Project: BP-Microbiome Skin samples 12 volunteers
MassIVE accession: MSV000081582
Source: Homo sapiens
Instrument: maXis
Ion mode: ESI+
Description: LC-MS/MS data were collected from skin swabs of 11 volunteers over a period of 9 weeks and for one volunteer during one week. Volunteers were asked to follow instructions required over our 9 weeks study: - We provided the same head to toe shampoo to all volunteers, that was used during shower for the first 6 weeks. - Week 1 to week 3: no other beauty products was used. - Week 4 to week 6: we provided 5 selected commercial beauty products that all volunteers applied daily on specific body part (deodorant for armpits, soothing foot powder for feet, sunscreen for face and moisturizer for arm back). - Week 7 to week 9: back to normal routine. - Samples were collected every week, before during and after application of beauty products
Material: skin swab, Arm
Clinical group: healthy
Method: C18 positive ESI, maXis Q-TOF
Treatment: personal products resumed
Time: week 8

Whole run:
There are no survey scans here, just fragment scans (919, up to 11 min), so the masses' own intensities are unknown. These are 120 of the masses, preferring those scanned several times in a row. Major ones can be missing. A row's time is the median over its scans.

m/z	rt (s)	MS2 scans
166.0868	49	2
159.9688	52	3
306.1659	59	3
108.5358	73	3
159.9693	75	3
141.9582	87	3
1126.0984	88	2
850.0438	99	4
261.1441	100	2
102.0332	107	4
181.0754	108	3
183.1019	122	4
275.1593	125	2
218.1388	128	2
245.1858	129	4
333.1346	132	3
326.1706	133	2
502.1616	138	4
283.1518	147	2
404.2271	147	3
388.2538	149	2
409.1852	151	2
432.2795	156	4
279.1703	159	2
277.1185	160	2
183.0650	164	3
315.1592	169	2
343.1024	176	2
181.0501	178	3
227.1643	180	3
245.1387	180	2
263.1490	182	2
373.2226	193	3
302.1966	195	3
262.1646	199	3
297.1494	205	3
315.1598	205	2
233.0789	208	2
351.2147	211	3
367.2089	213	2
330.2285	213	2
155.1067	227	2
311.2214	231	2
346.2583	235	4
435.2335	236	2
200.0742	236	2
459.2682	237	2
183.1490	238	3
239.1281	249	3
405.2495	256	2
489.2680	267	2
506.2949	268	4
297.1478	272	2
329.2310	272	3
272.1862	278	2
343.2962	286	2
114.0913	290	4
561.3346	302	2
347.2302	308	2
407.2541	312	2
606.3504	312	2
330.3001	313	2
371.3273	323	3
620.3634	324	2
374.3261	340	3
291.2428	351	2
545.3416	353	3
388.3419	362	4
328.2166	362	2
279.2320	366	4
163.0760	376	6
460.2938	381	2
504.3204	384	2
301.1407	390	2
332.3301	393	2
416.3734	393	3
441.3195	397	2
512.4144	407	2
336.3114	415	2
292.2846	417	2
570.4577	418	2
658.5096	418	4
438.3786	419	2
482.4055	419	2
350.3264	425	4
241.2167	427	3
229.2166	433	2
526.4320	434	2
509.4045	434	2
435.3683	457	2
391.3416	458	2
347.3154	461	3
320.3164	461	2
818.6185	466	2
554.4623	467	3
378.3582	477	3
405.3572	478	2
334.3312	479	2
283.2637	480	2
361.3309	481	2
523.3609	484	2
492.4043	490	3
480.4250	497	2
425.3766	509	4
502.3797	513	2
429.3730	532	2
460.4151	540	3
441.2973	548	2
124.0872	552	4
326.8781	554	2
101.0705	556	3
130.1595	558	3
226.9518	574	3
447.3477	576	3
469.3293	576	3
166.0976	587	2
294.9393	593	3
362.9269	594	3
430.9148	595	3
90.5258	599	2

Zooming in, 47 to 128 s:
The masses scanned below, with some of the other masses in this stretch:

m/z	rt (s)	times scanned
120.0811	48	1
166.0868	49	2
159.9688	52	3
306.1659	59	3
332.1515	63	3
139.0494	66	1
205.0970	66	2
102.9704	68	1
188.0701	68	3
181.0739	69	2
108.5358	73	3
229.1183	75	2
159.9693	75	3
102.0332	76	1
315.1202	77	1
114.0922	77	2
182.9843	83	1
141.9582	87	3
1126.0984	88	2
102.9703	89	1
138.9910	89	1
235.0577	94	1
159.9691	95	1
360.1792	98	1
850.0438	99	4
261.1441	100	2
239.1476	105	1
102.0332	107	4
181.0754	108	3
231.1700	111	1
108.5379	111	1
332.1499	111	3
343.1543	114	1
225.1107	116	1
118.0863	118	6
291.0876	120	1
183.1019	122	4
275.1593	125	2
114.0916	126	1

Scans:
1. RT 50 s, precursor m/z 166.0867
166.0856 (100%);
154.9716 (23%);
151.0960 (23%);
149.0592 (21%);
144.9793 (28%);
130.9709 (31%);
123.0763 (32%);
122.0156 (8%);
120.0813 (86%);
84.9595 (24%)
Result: Neutral losses: NH3 to 149.0592, CH2O2 to 120.0813. Assigned ions: 149.0592 C9H9O2+, 120.0813 C8H10N+. Ion C9H12NO2+, likely [M+H]+ of C9H11NO2; structure open.

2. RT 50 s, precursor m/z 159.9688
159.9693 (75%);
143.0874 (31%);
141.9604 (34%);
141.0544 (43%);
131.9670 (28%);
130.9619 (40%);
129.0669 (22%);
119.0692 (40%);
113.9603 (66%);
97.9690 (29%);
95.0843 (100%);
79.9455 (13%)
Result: Ion formula probably C4H2NO4S+. A better scan would help confirm this. Much of the strong signal is not assigned to this ion.

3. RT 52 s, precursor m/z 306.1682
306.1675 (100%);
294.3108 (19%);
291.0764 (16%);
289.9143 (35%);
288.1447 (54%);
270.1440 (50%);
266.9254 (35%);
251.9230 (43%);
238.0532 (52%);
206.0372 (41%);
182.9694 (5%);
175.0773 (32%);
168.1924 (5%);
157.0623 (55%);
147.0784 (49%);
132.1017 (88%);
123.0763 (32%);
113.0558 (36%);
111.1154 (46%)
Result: Ion formula C12H24N3O6+; adduct and structure open. A better scan would help confirm this.

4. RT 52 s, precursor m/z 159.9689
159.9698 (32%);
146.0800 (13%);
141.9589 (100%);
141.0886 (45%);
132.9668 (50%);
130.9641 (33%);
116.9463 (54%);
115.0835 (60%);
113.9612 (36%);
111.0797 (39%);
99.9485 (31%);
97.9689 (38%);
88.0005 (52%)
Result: Neutral losses: H2O to 141.9589. Ion formula probably C4H2NO4S+. A better scan would help confirm this. Much of the strong signal is not assigned to this ion.

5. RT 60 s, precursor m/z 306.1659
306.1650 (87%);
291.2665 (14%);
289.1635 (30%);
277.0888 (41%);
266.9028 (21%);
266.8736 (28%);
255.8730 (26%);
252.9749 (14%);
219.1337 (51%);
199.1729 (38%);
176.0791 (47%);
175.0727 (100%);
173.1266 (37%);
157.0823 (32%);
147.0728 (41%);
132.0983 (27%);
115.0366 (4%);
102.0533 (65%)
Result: Ion formula C12H24N3O6+; adduct and structure open. A better scan would help confirm this.

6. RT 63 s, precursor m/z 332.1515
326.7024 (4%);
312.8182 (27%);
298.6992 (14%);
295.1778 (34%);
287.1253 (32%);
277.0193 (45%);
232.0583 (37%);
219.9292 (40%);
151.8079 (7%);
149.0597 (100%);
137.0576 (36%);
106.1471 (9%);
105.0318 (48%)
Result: Ion formula C18H22NO5+; adduct and structure open. A better scan would help confirm this. Much of the strong signal is not assigned to this ion.

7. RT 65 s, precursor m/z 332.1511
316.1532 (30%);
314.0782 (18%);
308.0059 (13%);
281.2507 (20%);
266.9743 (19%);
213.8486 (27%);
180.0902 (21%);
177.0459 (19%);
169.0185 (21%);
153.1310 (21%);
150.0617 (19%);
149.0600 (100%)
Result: Ion formula probably C18H22NO5+. A better scan would help confirm this. Much of the strong signal is not assigned to this ion.

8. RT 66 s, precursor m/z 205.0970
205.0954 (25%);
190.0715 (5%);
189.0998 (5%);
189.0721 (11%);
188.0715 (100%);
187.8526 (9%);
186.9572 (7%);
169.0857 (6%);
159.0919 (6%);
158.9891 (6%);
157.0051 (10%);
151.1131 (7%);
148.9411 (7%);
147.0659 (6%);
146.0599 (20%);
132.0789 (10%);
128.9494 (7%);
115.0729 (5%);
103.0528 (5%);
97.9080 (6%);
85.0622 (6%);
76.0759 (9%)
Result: Neutral losses: NH3 to 188.0715. Assigned product ions: 188.0715 C11H10NO2+, 159.0919 C10H11N2+, 146.0599 C9H8NO+, 103.0528 C8H7+. Ion C11H13N2O2+, likely [M+H]+ of C11H12N2O2; structure open.
Structure candidates for C11H12N2O2 [M+H]+, most likely first: Tryptophan, NC(Cc1c[nH]c2ccccc12)C(=O)O, p=24%; none of these, p=76%

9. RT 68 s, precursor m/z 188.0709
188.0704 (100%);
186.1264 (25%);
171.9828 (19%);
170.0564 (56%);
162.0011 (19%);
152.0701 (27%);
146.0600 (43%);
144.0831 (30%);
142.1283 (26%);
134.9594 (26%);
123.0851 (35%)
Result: Appears at about the same time as scan 8, and the two masses fit one molecule, C11H12N2O2, as [M+H]+ there and [M+H-NH3]+ here. That would make the ion C11H10NO2+.

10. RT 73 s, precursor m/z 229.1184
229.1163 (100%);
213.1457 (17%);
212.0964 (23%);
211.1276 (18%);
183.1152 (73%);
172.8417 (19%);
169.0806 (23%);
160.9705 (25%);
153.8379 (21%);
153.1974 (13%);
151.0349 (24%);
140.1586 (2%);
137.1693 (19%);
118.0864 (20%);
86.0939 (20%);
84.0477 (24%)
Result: Ion formula C10H17N2O4+; adduct and structure open. A better scan would help confirm this.

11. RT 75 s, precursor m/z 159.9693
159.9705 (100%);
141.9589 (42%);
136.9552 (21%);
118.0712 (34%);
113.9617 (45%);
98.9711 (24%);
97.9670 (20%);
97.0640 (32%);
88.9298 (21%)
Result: Neutral losses: H2O to 141.9589. Ion formula probably C4H2NO4S+. A better scan would help confirm this.

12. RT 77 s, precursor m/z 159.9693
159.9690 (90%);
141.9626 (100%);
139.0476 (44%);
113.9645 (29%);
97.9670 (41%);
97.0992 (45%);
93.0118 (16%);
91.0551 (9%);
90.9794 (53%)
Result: Neutral losses: CH2O2 to 113.9645. Ion formula probably C4H2NO4S+. A better scan would help confirm this.

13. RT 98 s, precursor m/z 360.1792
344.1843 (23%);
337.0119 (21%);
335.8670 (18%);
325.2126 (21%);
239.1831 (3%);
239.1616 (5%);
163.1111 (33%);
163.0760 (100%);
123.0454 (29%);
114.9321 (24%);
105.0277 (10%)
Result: Ion formula probably C20H26NO5+. A better scan would help confirm this.

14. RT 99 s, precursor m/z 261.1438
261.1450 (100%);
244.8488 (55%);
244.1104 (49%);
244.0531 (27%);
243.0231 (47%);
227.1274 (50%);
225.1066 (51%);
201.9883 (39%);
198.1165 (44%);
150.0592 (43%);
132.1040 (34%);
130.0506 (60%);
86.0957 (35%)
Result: Ion formula C11H21N2O5+; adduct and structure open. A better scan would help confirm this. Much of the strong signal is not assigned to this ion.

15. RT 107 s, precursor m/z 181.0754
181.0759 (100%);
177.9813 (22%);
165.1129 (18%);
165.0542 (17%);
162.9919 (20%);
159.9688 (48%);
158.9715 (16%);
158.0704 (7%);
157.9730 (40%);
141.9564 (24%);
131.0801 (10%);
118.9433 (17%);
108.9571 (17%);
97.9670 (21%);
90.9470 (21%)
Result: Likely inorganic or metal-containing ion. A better scan would help confirm this.

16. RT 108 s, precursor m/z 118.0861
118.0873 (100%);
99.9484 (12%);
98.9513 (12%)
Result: Ion formula C5H12NO2+; adduct and structure open. A better scan would help confirm this.

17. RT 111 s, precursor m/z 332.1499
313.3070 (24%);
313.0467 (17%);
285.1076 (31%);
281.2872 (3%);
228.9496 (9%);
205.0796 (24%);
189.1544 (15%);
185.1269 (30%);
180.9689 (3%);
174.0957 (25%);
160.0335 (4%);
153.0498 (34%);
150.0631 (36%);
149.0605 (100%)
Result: Ion formula probably C18H22NO5+. A better scan would help confirm this.

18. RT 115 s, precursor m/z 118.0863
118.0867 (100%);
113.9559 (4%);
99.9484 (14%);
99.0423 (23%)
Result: Ion formula C5H12NO2+; adduct and structure open. A better scan would help confirm this.

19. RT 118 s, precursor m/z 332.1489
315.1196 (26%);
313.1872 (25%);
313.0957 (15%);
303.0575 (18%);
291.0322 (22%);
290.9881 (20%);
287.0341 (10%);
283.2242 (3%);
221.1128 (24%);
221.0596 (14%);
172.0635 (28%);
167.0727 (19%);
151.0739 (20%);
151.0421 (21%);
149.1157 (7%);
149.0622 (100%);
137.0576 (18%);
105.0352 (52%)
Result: Ion formula probably C18H22NO5+. A better scan would help confirm this. Much of the strong signal is not assigned to this ion.

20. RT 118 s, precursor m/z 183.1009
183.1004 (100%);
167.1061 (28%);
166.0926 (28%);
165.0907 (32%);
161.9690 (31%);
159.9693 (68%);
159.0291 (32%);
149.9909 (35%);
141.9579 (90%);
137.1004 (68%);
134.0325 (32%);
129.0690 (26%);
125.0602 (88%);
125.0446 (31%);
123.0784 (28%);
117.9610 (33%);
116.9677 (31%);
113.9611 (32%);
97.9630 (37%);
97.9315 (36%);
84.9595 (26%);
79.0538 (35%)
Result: Neutral losses: H2O to 165.0907, 3 H2O to 129.0690, C2H4O2 to 123.0784. Peaks explained: 165.0907 C10H13O2+, 125.0602 C7H9O2+, 79.0538 C6H7+. Ion formula probably C10H15O3+. Much of the strong signal is not assigned to this ion.

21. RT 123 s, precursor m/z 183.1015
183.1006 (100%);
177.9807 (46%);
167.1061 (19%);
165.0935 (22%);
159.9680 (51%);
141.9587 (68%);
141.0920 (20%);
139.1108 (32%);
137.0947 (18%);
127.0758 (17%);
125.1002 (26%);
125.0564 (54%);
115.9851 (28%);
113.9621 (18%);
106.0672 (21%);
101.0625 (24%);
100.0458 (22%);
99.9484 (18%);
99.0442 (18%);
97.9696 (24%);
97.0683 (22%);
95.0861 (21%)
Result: Neutral losses: CO2 to 139.1108, CH2O2 to 137.0947. Fragments: 139.1108 C9H15O+, 95.0861 C7H11+. Ion formula probably C10H15O3+. Much of the strong signal is not assigned to this ion.

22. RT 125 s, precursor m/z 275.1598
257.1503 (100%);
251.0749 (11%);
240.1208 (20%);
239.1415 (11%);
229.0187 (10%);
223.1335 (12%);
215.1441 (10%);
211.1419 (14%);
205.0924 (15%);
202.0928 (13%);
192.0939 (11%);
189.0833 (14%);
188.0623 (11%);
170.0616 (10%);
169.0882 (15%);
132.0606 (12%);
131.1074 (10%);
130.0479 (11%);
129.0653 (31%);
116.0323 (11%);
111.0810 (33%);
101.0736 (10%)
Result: Neutral losses: H2O to 257.1503, H2O + NH3 to 240.1208, CH2O2 + H2O to 211.1419. Ion formula probably C12H23N2O5+. A better scan would help confirm this.
Structure candidates, most likely first: 2-[[(E)-hept-2-enoyl]amino]pentanedioic acid, CCCCC=CC(=O)NC(CCC(=O)O)C(=O)O as [M+NH4]+, p=11%; N(2)-(3-hydroxy-3-methylhexanoyl)-glutamine, CCCC(C)(O)CC(=O)NC(CCC(N)=O)C(=O)O as [M+H]+, p=6%; none of these, p=83%

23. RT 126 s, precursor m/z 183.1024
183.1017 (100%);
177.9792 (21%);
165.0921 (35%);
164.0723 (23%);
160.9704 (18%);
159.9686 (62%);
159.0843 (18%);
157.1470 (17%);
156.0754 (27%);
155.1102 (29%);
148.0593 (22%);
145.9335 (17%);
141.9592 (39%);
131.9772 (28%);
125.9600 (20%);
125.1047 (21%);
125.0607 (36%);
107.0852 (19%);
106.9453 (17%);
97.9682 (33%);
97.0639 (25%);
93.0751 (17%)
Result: Neutral losses: H2O to 165.0921. Fragments: 165.0921 C10H13O2+, 125.0607 C7H9O2+. Ion formula probably C10H15O3+. Much of the strong signal is not assigned to this ion.

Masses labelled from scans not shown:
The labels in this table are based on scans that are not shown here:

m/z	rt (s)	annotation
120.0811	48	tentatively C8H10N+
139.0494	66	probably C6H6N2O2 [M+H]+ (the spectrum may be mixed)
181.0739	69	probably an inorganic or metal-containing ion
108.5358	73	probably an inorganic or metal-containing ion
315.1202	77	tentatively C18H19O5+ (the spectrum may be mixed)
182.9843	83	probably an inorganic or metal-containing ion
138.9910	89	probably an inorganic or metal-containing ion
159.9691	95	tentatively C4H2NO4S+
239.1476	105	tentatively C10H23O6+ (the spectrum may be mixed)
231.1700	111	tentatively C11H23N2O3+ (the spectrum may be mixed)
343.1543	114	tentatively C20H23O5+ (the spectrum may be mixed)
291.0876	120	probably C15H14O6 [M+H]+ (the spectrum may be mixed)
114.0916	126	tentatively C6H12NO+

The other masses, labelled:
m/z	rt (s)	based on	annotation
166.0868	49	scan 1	probably C9H11NO2 [M+H]+
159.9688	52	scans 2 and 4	tentatively C4H2NO4S+ (the spectrum may be mixed)
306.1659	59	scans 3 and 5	probably C12H24N3O6+
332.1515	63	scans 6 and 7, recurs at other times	probably C18H22NO5+ (the spectrum may be mixed) (perhaps background, or a peak's tail)
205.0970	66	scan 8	probably C11H12N2O2 [M+H]+
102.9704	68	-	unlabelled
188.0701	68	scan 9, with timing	probably [M+H-NH3]+ of the molecule that gives 205.0970 (C11H12N2O2)
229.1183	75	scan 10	probably C10H17N2O4+
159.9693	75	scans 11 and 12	tentatively C4H2NO4S+
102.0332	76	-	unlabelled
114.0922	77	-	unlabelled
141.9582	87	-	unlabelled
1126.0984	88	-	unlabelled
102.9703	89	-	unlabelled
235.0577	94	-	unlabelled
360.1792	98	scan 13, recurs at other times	tentatively C20H26NO5+ (perhaps background, or a peak's tail)
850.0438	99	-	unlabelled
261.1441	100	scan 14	probably C11H21N2O5+ (the spectrum may be mixed)
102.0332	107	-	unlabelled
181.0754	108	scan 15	probably an inorganic or metal-containing ion
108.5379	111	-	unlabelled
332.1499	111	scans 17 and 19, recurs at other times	tentatively C18H22NO5+ (perhaps background, or a peak's tail)
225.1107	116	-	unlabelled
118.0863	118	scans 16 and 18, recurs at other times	probably C5H12NO2+ (perhaps background, or a peak's tail)
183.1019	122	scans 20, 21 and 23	tentatively C10H15O3+ (the spectrum may be mixed)
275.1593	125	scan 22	tentatively C12H23N2O5+

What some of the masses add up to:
- At 66 s, 2 masses probably come from one molecule, C11H12N2O2: 205.0970 [M+H]+ and 188.0701 [M+H-NH3]+.